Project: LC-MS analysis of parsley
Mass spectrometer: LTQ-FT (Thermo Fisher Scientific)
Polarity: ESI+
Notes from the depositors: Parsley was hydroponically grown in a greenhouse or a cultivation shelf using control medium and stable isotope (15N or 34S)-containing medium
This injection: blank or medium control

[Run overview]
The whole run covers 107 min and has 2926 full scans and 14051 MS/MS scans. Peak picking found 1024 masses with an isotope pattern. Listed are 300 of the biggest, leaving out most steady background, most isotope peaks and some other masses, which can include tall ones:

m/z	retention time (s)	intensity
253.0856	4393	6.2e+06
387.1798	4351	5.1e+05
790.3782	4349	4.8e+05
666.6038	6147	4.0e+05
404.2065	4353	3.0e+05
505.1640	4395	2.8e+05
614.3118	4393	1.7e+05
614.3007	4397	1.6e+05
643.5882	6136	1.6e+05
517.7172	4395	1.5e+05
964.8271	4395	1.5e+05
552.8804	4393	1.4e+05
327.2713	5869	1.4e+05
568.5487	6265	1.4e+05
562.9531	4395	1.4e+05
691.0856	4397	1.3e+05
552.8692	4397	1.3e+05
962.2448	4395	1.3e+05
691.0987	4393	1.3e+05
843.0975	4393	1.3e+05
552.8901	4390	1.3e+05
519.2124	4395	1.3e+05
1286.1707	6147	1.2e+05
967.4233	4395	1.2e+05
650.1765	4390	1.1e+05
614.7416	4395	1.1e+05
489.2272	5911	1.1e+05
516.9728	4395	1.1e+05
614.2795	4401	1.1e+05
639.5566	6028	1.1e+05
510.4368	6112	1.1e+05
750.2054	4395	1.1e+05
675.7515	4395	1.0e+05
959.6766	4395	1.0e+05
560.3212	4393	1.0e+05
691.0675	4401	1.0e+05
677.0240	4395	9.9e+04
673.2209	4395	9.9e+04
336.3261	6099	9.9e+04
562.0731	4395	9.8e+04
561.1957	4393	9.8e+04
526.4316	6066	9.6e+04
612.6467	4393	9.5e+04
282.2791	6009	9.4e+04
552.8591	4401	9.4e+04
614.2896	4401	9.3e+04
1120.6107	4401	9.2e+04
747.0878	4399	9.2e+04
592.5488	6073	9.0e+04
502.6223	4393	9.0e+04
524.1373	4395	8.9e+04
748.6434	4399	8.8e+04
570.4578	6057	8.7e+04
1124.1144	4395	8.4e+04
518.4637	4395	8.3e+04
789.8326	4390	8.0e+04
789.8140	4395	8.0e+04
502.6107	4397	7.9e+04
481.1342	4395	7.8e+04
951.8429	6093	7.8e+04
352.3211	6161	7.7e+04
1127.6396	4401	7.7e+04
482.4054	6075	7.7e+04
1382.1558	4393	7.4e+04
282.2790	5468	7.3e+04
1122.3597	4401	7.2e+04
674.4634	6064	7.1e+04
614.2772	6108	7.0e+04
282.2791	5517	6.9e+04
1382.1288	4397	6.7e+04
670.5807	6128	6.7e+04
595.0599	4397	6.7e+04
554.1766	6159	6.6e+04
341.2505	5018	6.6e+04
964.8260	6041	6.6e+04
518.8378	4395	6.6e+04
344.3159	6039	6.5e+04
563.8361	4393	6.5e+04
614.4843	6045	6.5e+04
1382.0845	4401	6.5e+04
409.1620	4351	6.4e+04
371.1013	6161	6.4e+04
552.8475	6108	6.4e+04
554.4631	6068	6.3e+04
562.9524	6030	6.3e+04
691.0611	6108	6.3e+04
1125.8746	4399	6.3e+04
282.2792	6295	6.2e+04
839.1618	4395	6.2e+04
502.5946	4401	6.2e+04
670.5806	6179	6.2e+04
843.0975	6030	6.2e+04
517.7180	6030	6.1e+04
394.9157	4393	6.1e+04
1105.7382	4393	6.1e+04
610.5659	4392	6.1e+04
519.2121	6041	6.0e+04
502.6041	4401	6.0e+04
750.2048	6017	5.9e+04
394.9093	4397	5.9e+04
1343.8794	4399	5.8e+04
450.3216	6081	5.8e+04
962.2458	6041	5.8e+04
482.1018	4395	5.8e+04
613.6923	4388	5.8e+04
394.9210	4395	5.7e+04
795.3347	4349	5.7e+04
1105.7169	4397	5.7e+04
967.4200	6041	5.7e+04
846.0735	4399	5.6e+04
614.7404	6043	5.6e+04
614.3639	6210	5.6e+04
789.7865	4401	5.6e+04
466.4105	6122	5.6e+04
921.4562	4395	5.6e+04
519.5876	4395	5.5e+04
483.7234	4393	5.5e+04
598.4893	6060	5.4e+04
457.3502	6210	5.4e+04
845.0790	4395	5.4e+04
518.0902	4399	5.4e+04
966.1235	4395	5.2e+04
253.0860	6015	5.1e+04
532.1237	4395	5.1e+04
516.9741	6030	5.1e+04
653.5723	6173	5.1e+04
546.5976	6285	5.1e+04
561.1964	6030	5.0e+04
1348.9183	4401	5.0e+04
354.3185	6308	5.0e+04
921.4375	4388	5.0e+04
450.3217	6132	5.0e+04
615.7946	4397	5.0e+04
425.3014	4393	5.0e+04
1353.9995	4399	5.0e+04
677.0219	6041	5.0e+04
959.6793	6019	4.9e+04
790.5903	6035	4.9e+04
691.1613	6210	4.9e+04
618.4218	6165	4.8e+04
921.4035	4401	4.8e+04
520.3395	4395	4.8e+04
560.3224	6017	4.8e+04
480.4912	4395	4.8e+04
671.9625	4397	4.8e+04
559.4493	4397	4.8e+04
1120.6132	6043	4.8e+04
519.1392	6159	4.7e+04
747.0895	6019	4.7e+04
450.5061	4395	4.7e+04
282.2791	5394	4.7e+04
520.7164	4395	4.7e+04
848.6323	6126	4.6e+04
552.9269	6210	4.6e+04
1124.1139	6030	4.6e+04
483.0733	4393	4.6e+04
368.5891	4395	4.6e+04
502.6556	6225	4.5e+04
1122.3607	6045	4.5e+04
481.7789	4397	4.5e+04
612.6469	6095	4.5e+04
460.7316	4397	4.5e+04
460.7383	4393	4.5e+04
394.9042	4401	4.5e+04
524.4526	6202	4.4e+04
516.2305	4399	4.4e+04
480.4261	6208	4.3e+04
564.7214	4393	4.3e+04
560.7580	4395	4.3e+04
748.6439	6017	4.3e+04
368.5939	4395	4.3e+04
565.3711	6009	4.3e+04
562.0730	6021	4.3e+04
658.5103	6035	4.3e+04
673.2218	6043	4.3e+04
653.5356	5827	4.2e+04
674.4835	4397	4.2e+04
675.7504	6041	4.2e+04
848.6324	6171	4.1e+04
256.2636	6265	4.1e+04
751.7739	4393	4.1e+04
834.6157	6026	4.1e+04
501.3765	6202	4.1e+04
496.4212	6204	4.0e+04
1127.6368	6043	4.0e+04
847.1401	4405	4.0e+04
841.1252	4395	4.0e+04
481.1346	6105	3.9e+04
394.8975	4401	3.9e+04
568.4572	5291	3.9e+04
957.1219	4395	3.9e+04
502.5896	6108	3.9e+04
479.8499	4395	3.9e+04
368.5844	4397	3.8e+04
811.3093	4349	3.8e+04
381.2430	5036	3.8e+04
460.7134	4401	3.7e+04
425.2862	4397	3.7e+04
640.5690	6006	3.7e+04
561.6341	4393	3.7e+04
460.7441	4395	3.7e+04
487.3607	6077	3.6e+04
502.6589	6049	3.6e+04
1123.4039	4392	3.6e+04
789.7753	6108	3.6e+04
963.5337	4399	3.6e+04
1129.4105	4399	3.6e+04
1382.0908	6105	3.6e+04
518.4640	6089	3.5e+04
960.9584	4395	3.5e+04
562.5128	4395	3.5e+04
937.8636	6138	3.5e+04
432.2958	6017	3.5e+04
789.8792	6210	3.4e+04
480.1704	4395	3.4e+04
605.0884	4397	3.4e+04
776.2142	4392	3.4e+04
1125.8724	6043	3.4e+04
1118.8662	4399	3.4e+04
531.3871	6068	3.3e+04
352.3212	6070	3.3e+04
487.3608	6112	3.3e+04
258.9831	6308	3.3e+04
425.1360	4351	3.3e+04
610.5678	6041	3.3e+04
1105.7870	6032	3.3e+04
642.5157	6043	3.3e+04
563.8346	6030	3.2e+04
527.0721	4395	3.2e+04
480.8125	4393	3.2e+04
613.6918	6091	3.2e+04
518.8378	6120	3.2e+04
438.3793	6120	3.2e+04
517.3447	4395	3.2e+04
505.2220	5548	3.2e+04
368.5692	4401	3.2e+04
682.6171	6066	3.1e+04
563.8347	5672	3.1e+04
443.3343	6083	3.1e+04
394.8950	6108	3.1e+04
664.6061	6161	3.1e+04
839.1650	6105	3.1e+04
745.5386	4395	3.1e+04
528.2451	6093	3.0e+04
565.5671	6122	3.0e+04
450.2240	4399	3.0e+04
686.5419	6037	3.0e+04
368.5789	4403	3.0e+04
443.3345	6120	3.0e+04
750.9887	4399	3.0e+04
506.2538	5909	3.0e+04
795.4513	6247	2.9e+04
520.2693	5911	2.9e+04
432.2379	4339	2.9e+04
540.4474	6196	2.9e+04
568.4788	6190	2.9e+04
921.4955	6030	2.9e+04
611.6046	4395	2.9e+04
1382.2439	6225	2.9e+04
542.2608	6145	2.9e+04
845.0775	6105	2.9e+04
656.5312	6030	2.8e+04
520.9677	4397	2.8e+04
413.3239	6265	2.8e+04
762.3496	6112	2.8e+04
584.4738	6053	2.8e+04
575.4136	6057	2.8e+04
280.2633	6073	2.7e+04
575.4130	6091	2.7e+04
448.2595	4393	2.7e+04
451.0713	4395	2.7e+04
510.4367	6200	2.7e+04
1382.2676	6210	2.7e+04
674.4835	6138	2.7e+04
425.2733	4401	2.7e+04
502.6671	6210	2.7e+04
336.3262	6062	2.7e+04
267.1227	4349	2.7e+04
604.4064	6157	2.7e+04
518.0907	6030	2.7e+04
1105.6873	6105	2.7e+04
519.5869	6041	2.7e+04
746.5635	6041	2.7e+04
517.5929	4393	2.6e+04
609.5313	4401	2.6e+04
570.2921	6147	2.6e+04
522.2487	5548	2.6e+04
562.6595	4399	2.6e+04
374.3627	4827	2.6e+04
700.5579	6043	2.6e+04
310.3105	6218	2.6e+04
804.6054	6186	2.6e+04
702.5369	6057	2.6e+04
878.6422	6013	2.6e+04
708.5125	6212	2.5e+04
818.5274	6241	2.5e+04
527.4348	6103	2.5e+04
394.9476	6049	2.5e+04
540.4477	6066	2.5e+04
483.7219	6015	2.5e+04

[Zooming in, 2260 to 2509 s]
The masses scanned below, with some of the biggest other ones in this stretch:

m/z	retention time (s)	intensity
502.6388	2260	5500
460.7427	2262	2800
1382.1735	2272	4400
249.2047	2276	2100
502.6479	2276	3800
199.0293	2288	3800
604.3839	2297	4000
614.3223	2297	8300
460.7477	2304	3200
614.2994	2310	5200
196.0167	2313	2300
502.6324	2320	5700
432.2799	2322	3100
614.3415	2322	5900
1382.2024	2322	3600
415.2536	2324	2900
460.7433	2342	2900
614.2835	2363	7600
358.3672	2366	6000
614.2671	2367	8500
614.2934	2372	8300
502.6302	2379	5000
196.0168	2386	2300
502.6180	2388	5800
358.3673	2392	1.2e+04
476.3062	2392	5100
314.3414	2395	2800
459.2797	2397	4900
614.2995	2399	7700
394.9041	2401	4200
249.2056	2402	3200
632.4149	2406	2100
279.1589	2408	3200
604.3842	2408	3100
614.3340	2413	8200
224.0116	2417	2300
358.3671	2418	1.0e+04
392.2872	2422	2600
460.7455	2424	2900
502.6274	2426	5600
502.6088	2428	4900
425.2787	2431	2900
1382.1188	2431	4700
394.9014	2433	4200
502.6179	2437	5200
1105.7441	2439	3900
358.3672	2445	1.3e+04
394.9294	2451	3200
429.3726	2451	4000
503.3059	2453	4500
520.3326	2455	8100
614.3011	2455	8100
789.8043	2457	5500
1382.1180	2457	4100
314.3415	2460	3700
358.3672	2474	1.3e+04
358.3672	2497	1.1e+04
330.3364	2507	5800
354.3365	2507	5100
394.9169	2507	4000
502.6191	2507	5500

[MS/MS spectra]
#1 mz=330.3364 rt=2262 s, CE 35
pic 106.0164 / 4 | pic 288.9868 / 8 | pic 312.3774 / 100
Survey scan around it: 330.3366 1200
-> Ion formula probably C20H44NO2+. Much of the strong signal is not assigned to this ion.

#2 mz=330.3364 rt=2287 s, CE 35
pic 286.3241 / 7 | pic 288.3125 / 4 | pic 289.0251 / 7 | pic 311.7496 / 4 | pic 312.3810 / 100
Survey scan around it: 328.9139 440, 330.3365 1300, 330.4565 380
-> Ion formula probably C20H44NO2+. Much of the strong signal is not assigned to this ion.

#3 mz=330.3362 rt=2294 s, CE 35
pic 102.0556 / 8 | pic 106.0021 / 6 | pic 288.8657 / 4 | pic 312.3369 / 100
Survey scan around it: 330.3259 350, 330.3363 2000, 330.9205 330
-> Ion formula probably C20H44NO2+. Much of the strong signal is not assigned to this ion.

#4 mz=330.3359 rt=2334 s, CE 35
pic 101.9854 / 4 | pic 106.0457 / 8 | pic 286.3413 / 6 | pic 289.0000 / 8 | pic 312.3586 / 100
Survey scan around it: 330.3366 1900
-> Ion formula probably C20H44NO2+. Much of the strong signal is not assigned to this ion.

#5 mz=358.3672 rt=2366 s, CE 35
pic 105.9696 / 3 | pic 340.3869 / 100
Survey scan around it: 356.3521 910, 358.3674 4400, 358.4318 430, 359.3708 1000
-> Ion formula probably C22H48NO2+. Much of the strong signal is not assigned to this ion.

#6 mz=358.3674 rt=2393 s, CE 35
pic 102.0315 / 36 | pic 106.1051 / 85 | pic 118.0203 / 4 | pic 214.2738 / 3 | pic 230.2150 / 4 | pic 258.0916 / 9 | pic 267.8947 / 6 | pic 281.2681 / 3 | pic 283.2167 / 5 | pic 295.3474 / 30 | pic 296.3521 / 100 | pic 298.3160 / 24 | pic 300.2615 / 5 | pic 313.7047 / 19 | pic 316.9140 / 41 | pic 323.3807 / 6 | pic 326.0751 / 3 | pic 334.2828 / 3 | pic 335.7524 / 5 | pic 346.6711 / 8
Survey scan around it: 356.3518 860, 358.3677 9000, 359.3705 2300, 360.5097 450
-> Ion formula probably C22H48NO2+. Much of the strong signal is not assigned to this ion.

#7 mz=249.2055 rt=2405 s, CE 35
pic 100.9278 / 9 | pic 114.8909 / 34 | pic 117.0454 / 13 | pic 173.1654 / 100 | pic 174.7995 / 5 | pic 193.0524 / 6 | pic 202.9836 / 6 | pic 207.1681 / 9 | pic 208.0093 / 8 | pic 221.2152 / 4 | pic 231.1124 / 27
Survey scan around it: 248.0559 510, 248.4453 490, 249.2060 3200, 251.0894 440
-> Low-mass fragments fit 173.1654 C9H21N2O+. No formula scored well. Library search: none.

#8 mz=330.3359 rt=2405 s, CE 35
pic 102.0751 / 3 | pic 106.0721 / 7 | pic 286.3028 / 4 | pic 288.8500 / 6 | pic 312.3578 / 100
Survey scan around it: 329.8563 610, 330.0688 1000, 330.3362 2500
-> Ion formula probably C20H44NO2+. Much of the strong signal is not assigned to this ion.

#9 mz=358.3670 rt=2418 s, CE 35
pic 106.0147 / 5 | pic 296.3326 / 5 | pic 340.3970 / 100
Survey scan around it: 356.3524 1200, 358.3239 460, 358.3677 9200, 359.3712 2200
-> Ion formula probably C22H48NO2+. Much of the strong signal is not assigned to this ion.

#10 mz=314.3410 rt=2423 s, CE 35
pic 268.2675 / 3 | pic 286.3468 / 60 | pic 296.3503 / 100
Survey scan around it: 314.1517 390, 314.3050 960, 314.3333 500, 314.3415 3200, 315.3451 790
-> Ion formula probably C20H44NO+. This scan alone may not settle the call. Much of the strong signal is not assigned to this ion.

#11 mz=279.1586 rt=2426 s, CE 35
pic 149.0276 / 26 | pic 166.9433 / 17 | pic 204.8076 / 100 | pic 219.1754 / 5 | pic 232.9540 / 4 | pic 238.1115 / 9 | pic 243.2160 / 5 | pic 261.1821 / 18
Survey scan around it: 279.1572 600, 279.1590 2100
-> Ion formula probably C16H23O4+. This spectrum alone may not be enough to confirm it. Much of the strong signal is not assigned to this ion.

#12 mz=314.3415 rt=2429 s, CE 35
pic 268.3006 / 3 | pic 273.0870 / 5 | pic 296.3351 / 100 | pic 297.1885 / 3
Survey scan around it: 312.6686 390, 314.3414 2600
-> Ion formula probably C20H44NO+.

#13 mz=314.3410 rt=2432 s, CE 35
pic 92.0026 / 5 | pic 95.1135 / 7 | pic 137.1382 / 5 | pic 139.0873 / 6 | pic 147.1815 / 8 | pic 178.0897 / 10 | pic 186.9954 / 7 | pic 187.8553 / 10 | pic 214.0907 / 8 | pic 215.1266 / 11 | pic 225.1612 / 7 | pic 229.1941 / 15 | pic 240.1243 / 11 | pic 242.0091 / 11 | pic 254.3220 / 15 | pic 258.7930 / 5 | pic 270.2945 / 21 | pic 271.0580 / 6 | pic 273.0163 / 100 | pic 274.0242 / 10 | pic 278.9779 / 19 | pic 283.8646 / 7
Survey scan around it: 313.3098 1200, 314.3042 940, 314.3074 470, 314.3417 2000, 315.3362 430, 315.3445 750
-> Ion formula probably C20H44NO+. This scan alone may not settle the call. Much of the strong signal is not assigned to this ion.

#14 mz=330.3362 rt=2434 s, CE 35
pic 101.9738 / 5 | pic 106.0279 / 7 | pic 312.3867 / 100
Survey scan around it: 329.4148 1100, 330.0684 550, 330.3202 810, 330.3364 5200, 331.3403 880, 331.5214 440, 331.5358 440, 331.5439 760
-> Ion formula probably C20H44NO2+. Much of the strong signal is not assigned to this ion.

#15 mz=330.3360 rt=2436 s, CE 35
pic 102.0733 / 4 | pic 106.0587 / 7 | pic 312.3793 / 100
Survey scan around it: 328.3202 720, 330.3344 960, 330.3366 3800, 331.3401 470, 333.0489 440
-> Ion formula probably C20H44NO2+. Much of the strong signal is not assigned to this ion.

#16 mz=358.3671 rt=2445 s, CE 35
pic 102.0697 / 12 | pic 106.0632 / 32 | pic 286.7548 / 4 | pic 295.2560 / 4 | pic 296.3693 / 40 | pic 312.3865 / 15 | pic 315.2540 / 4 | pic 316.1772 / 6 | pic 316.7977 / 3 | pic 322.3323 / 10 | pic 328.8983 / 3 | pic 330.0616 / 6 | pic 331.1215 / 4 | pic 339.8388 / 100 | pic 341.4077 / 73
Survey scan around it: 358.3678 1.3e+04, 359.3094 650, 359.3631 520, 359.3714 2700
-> Ion formula probably C22H48NO2+. Much of the strong signal is not assigned to this ion.

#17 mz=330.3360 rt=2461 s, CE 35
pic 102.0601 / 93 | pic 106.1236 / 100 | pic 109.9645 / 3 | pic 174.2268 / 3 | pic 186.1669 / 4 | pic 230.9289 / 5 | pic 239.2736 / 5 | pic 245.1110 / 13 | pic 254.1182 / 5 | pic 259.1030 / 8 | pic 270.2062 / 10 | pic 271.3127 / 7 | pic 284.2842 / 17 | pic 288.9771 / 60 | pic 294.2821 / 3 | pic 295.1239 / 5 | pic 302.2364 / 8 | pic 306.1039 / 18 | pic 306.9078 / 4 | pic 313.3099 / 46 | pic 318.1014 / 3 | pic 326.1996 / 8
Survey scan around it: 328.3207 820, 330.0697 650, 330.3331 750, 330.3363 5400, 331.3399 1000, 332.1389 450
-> Ion formula probably C20H44NO2+. Much of the strong signal is not assigned to this ion.

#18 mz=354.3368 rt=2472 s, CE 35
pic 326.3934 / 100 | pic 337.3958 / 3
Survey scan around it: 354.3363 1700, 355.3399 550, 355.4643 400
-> Ion formula probably C22H44NO2+. Much of the strong signal is not assigned to this ion.

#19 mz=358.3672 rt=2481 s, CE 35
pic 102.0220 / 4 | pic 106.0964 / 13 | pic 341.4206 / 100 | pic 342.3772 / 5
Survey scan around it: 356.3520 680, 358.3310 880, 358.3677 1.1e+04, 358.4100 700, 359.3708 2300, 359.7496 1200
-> Ion formula probably C22H48NO2+. Much of the strong signal is not assigned to this ion.

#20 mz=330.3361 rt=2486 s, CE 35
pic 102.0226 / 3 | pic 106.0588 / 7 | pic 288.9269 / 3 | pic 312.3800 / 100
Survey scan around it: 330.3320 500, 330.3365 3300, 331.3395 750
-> Ion formula probably C20H44NO2+. Much of the strong signal is not assigned to this ion.

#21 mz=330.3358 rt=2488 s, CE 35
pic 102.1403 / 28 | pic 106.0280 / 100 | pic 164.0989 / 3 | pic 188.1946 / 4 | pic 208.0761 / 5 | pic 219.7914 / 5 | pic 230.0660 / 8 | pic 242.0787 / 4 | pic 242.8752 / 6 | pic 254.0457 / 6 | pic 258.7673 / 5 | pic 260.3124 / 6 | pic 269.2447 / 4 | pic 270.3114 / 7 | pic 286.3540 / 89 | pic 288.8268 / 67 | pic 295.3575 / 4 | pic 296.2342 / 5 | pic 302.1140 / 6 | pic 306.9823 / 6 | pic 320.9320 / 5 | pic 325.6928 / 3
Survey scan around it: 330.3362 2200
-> Ion formula probably C20H44NO2+. Much of the strong signal is not assigned to this ion.

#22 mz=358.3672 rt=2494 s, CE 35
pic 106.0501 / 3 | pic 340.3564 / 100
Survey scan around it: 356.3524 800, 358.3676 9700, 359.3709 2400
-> The ion is C22H48NO2+.
Peak assignments: m/z 340.3564 C22H46NO+

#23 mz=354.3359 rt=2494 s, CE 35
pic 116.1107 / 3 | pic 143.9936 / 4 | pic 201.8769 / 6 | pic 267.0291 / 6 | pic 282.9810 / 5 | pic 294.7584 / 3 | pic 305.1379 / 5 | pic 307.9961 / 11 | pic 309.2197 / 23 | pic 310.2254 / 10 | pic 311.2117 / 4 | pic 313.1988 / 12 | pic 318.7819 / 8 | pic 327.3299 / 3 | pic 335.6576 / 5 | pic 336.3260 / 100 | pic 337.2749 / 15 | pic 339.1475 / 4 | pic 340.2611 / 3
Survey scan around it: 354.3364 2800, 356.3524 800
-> Ion formula probably C22H44NO2+.
Peak assignments: m/z 336.3260 C22H42NO+

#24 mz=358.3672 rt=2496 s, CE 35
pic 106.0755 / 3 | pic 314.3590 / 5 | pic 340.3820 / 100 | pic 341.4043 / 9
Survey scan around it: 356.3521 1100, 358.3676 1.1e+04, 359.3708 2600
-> Ion formula probably C22H48NO2+. Much of the strong signal is not assigned to this ion.

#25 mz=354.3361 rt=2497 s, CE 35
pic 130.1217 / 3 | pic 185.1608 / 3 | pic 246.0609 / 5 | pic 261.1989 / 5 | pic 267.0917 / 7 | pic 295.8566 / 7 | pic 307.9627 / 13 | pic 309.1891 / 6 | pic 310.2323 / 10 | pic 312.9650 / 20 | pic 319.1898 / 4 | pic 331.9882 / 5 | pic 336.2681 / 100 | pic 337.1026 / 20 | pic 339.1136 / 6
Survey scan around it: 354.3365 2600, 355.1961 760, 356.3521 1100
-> Ion formula probably C22H44NO2+. This scan alone may not settle the call. Much of the strong signal is not assigned to this ion.

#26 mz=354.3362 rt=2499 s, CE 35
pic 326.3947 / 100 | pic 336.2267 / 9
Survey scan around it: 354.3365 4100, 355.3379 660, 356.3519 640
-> Ion formula probably C22H44NO2+. This scan alone may not settle the call. Much of the strong signal is not assigned to this ion.

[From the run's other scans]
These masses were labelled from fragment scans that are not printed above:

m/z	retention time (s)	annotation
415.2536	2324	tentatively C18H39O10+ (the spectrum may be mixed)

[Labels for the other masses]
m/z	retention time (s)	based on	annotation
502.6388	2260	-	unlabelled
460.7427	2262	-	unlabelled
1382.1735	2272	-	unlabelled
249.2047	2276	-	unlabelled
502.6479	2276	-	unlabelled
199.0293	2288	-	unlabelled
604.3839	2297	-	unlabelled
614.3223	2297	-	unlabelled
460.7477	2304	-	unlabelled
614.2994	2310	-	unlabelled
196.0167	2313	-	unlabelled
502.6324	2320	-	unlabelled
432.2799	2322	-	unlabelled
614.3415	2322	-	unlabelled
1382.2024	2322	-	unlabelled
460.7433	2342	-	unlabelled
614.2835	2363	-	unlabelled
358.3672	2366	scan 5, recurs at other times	tentatively C22H48NO2+ (the spectrum may be mixed) (perhaps background, or a peak's tail)
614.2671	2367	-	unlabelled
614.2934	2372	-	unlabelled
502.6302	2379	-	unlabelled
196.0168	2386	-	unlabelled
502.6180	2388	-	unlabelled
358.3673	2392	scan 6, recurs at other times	tentatively C22H48NO2+ (the spectrum may be mixed) (perhaps background, or a peak's tail)
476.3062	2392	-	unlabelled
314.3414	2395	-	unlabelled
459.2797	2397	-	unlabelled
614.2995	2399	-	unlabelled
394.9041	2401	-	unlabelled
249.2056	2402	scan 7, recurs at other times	unlabelled (perhaps background, or a peak's tail)
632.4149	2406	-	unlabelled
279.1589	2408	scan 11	tentatively C16H23O4+ (the spectrum may be mixed)
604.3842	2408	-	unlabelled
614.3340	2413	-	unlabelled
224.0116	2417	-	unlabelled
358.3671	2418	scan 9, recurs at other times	tentatively C22H48NO2+ (the spectrum may be mixed) (perhaps background, or a peak's tail)
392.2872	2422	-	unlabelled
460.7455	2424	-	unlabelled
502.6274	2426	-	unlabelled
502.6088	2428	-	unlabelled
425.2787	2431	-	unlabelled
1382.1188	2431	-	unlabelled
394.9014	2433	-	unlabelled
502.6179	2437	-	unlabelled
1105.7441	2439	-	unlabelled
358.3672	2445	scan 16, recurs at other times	tentatively C22H48NO2+ (the spectrum may be mixed) (perhaps background, or a peak's tail)
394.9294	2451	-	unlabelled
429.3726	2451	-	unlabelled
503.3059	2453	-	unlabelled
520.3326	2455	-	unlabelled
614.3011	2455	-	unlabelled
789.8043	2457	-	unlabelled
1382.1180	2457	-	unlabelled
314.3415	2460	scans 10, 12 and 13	tentatively C20H44NO+ (the spectrum may be mixed)
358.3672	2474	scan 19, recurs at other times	tentatively C22H48NO2+ (the spectrum may be mixed) (perhaps background, or a peak's tail)
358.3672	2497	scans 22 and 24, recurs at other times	C22H48NO2+ (perhaps background, or a peak's tail)
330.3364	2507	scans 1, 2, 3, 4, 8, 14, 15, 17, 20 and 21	tentatively C20H44NO2+ (the spectrum may be mixed)
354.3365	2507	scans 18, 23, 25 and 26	tentatively C22H44NO2+ (the spectrum may be mixed)
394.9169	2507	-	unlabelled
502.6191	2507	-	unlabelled